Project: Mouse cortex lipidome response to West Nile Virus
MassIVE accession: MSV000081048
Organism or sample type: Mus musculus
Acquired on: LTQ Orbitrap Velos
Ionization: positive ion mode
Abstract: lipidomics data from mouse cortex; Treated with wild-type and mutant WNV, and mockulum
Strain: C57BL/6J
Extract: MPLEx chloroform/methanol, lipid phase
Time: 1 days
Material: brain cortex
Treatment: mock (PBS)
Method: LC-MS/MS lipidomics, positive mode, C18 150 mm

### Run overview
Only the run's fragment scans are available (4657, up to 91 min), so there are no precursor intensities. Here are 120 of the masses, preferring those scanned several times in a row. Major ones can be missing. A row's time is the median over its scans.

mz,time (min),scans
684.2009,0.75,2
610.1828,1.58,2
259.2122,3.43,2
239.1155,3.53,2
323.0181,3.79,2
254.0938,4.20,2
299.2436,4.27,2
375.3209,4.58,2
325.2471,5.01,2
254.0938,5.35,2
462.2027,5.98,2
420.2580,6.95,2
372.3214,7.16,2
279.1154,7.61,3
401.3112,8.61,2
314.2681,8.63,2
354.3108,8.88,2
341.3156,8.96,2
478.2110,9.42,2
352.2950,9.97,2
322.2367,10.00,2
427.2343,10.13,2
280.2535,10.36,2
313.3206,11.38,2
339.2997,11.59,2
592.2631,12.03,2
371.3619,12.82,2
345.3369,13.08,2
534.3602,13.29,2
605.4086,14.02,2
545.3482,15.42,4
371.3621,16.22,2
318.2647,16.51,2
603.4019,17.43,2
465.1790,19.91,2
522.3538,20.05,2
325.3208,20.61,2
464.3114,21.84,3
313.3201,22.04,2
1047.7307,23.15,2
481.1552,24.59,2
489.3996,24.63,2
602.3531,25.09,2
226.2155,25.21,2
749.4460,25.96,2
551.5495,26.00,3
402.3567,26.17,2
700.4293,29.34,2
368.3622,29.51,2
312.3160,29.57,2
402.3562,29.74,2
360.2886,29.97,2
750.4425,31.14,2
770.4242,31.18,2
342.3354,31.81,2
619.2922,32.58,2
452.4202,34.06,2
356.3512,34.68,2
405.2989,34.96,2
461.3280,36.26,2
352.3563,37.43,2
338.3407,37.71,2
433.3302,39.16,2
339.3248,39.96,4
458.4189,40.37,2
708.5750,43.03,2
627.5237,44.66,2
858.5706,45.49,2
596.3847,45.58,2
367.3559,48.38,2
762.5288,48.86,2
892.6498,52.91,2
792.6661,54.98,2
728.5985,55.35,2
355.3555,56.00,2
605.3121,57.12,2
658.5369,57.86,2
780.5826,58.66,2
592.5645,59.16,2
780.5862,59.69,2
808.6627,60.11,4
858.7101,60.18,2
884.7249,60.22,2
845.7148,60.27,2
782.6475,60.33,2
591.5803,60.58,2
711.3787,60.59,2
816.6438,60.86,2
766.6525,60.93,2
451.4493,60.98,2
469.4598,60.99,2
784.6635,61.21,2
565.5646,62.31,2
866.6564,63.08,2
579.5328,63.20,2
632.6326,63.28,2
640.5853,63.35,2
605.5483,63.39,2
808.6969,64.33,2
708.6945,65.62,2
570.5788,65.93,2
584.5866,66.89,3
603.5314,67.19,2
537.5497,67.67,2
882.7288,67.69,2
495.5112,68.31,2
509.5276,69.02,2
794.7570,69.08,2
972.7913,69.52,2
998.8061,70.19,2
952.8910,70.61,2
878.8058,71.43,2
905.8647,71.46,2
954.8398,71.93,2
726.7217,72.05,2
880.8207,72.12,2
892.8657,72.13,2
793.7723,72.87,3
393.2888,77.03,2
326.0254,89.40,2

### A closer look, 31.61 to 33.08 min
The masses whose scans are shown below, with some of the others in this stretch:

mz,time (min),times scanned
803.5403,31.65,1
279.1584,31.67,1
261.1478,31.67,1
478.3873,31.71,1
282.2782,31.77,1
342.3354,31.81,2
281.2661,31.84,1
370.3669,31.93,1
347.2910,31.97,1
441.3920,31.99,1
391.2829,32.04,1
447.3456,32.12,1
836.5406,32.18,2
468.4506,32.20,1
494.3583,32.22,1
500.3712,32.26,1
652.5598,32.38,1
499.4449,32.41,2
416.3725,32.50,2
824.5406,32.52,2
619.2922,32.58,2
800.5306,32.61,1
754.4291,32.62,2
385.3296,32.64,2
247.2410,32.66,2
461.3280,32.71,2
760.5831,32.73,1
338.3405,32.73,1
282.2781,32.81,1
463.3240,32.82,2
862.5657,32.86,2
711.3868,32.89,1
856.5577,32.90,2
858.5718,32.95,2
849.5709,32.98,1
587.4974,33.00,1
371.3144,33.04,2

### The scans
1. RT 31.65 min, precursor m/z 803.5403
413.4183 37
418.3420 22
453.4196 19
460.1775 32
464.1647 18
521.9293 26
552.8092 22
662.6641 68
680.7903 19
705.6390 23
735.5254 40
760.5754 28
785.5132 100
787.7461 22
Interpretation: Tentative composition C48H76NaO8+. A better scan would help confirm this.

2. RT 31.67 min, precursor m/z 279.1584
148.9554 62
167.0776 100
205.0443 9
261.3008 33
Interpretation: The ion is C16H23O4+. A better scan would help confirm this. Much of the strong signal is not assigned to this ion.

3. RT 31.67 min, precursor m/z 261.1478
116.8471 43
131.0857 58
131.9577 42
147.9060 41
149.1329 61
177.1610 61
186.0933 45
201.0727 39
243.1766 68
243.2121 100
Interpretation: Tentative composition C16H21O3+. A better scan would help confirm this.

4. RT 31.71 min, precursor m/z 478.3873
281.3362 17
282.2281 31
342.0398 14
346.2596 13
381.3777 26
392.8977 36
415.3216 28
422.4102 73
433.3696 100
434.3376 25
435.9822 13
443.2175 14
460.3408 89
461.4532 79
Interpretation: Tentative composition C29H52NO4+. A better scan would help confirm this.

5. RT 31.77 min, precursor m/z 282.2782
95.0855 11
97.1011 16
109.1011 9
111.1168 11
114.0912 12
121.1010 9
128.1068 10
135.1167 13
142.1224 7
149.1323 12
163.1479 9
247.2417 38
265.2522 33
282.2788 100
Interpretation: A weak lead: FA 18:1 amide, C18H35NO, [M+H]+.
Annotated peaks:
95.0855 C7H11+
97.1011 C7H13+
109.1011 C8H13+
111.1168 C8H15+
114.0912 C6H12NO+
121.1010 C9H13+
128.1068 C7H14NO+
135.1167 C10H15+
142.1224 C8H16NO+
149.1323 C11H17+
247.2417 C18H31+ (H2O + NH3 lost)
265.2522 C18H33O+ (NH3 lost)
282.2788 C18H36NO+ precursor

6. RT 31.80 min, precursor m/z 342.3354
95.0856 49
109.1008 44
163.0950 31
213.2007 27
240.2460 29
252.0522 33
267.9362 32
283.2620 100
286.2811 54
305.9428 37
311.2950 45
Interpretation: The ion is C21H44NO2+.

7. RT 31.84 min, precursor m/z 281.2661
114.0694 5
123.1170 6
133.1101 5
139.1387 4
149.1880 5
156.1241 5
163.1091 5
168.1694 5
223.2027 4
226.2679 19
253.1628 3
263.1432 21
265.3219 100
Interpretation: No confident formula. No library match.

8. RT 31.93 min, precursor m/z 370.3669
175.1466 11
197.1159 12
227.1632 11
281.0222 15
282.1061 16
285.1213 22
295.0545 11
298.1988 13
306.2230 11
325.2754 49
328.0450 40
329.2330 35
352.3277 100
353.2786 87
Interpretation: Tentative composition C23H48NO2+. Much of the strong signal is not assigned to this ion.

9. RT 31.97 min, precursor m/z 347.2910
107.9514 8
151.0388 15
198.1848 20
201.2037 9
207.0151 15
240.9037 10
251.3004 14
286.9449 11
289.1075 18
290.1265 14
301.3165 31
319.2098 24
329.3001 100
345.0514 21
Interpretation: Tentative composition C21H40NaO2+. This ion alone may not settle the call. Much of the strong signal is not assigned to this ion.

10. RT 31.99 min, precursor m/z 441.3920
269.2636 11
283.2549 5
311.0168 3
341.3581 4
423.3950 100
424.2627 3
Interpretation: Tentative composition C27H53O4+. A better scan would help confirm this. Much of the strong signal is not assigned to this ion.

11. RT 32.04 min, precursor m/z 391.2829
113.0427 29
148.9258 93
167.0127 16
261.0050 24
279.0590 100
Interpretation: Tentative composition C24H39O4+. A better scan would help confirm this. Much of the strong signal is not assigned to this ion.

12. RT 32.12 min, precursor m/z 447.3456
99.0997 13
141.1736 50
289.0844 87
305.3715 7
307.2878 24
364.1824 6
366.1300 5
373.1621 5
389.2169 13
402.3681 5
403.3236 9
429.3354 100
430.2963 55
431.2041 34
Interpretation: The ion is C28H47O4+. Much of the strong signal is not assigned to this ion.

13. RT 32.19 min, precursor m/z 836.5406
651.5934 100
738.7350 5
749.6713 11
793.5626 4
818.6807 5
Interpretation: The ion is C46H79NO10P+. A better scan would help confirm this.

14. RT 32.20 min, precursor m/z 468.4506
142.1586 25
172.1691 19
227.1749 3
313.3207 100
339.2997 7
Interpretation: Tentative composition C28H58N3O2+. Likely class: Carboxylic acids and derivatives.
Annotated peaks:
142.1586 C9H20N+
172.1691 C10H22NO+
313.3207 C19H41N2O+
339.2997 C20H39N2O2+

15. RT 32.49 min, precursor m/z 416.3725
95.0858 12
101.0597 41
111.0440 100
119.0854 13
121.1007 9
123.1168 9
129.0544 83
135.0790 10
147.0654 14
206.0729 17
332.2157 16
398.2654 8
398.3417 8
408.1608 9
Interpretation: Likely formula C24H46O4 ([M+NH4]+, ion C24H50NO4+). Likely class: Fatty Acyls.
Ranked candidates for C24H46O4 [M+NH4]+:
6-octadecoxy-6-oxohexanoic acid, CCCCCCCCCCCCCCCCCCOC(=O)CCCCC(=O)O, p=7%
6-(16-methylheptadecoxy)-6-oxohexanoic acid, CC(C)CCCCCCCCCCCCCCCOC(=O)CCCCC(=O)O, p=7%
bis(7-methyloctyl) hexanedioate, CC(C)CCCCCCOC(=O)CCCCC(=O)OCCCCCCC(C)C, p=6%
none of these, p=80%
Annotated peaks:
95.0858 C7H11+
101.0597 C5H9O2+
111.0440 C6H7O2+
119.0854 C9H11+
121.1007 C9H13+
123.1168 C9H15+
129.0544 C6H9O3+
147.0654 C6H11O4+

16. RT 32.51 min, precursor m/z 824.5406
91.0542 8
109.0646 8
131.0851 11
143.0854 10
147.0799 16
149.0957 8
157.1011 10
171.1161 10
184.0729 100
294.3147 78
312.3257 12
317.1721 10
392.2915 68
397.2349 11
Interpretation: The ion is C45H79NO10P+. Likely class: Glycerophospholipids.
Annotated peaks:
91.0542 C7H7+
109.0646 C7H9O+
131.0851 C10H11+
143.0854 C11H11+
147.0799 C10H11O+
149.0957 C10H13O+
157.1011 C12H13+
171.1161 C13H15+
184.0729 C5H15NO4P+
294.3147 C20H40N+
312.3257 C20H42NO+
317.1721 C12H30O7P+
392.2915 C20H43NO4P+
397.2349 C18H38O7P+

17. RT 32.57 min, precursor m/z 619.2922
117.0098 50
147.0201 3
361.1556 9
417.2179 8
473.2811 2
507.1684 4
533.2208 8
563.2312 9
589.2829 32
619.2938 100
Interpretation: Precursor loses CH2O to 589.2829, C4H8 to 563.2312. No confident formula. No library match.

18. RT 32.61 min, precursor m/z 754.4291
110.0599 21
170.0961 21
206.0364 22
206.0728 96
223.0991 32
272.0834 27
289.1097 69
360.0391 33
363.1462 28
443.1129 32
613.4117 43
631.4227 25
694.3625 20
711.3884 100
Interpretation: Precursor loses C2H8NO4P to 613.4117. Fragments with one fitting formula: 170.0961 C12H12N+, 110.0599 C6H8NO+. No confident formula. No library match.

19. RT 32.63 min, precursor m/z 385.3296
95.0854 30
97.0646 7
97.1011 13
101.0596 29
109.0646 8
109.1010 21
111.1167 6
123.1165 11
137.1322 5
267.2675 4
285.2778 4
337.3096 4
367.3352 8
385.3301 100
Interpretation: The ion is C23H45O4+. Likely class: Fatty Acyls.
Ranked candidates for C23H44O4 [M+H]+:
[3-(hydroxymethyl)oxetan-3-yl]methyl octadecanoate, CCCCCCCCCCCCCCCCCC(=O)OCC1(CO)COC1, p=23%
none of these, p=77%
Annotated peaks:
95.0854 C7H11+
97.0646 C6H9O+
97.1011 C7H13+
101.0596 C5H9O2+
109.0646 C7H9O+
109.1010 C8H13+
111.1167 C8H15+
123.1165 C9H15+
137.1322 C10H17+
267.2675 C18H35O+
285.2778 C18H37O2+
337.3096 C22H41O2+ (CH4O2 lost)
385.3301 C23H45O4+ precursor

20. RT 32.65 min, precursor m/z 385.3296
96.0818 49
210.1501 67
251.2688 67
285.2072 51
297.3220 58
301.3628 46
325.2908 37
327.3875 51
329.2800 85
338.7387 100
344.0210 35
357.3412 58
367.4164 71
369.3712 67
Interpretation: The ion is C23H45O4+. A better scan would help confirm this.

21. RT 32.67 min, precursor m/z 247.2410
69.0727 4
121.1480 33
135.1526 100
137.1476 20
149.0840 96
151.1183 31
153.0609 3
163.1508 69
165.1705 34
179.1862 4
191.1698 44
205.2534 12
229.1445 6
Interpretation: The ion is C18H31+. A better scan would help confirm this. Much of the strong signal is not assigned to this ion.

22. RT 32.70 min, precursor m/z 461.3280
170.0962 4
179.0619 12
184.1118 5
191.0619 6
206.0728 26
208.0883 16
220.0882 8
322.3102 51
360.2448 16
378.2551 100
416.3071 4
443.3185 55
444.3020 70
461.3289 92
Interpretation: Precursor loses NH3 to 444.3020, H2O to 443.3185. Ranked ion formulas (unconfirmed): C28H46ClN2O+ 0.58. If right, neutral C28H45ClN2O, [M+H]+. Assuming C28H46ClN2O+: fragment formulas: 444.3020 C28H43ClNO+, 443.3185 C28H44ClN2+, 416.3071 C27H43ClN+, 378.2551 C23H37ClNO+, 360.2448 C23H35ClN+, 322.3102 C21H40NO+, 220.0882 C13H15ClN+, 208.0883 C12H15ClN+, 206.0728 C12H13ClN+, 191.0619 C12H12Cl+, 184.1118 C13H14N+, 179.0619 C11H12Cl+. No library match.

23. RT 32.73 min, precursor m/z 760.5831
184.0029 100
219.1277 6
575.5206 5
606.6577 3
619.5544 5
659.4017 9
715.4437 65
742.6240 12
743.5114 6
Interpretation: The ion is C42H83NO8P+.

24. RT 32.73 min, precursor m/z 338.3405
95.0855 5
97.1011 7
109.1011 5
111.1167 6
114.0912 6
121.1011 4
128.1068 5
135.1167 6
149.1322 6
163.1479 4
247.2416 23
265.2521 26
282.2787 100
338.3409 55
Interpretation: Likely formula C22H43NO ([M+H]+, ion C22H44NO+).
Ranked candidates for C22H43NO [M+H]+:
N-tert-butyloctadec-9-enamide, CCCCCCCCC=CCCCCCCCC(=O)NC(C)(C)C, p=12%
none of these, p=88%
Annotated peaks:
95.0855 C7H11+
97.1011 C7H13+
109.1011 C8H13+
111.1167 C8H15+
114.0912 C6H12NO+
121.1011 C9H13+
128.1068 C7H14NO+
135.1167 C10H15+
149.1322 C11H17+
163.1479 C12H19+
265.2521 C18H33O+ (C4H11N lost)
282.2787 C18H36NO+ (C4H8 lost)
338.3409 C22H44NO+ precursor

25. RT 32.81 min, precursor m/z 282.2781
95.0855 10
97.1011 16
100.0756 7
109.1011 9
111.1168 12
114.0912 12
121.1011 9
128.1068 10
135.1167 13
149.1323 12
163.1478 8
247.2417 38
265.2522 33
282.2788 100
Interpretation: A weak lead: FA 18:1 amide, C18H35NO, [M+H]+.
Annotated peaks:
95.0855 C7H11+
97.1011 C7H13+
100.0756 C5H10NO+
109.1011 C8H13+
111.1168 C8H15+
114.0912 C6H12NO+
121.1011 C9H13+
128.1068 C7H14NO+
135.1167 C10H15+
149.1323 C11H17+
247.2417 C18H31+ (H2O + NH3 lost)
265.2522 C18H33O+ (NH3 lost)
282.2788 C18H36NO+ precursor

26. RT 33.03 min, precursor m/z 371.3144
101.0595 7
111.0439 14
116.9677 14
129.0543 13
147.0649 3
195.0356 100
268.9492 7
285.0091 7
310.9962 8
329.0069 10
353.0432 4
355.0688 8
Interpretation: The ion is C22H43O4+. Much of the strong signal is not assigned to this ion.

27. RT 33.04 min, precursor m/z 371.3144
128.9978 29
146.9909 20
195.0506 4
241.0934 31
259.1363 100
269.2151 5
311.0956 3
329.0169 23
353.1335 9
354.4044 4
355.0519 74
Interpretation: The ion is C22H43O4+. A better scan would help confirm this. Much of the strong signal is not assigned to this ion.

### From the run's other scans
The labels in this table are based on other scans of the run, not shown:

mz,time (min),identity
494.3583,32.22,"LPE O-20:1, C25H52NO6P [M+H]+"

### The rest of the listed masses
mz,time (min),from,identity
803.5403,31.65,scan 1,tentatively C48H76NaO8+
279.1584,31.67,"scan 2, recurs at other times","probably C16H23O4+ (the spectrum may be mixed) (perhaps background, or a peak's tail)"
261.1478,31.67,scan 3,tentatively C16H21O3+
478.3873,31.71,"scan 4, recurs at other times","tentatively C29H52NO4+ (perhaps background, or a peak's tail)"
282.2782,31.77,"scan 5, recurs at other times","tentatively FA 18:1 amide, C18H35NO [M+H]+, usually a lab contaminant (perhaps background, or a peak's tail)"
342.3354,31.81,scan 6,probably C21H44NO2+
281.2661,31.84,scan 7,unknown
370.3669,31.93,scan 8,tentatively C23H48NO2+ (the spectrum may be mixed)
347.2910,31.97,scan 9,tentatively C21H40NaO2+ (the spectrum may be mixed)
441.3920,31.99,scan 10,tentatively C27H53O4+ (the spectrum may be mixed)
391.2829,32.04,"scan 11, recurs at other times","tentatively C24H39O4+ (the spectrum may be mixed) (perhaps background, or a peak's tail)"
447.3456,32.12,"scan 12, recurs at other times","probably C28H47O4+ (the spectrum may be mixed) (perhaps background, or a peak's tail)"
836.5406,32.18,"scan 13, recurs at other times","probably C46H79NO10P+ (perhaps background, or a peak's tail)"
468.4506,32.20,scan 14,tentatively C28H58N3O2+
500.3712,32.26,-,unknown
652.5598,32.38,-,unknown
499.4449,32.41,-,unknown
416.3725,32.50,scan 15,probably C24H46O4 [M+NH4]+
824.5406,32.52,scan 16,C45H79NO10P+
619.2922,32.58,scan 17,unknown
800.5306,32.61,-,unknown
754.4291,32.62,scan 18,unknown
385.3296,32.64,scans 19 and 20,C23H45O4+
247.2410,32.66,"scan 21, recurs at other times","probably C18H31+ (the spectrum may be mixed) (perhaps background, or a peak's tail)"
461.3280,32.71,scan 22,unknown
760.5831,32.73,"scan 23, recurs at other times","probably C42H83NO8P+ (perhaps background, or a peak's tail)"
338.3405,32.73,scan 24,probably C22H43NO [M+H]+
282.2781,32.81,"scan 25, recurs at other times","tentatively FA 18:1 amide, C18H35NO [M+H]+, usually a lab contaminant (perhaps background, or a peak's tail)"
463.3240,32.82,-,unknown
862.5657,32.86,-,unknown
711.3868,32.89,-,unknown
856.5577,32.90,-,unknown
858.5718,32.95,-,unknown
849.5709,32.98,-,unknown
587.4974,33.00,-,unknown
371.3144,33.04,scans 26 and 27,probably C22H43O4+ (the spectrum may be mixed)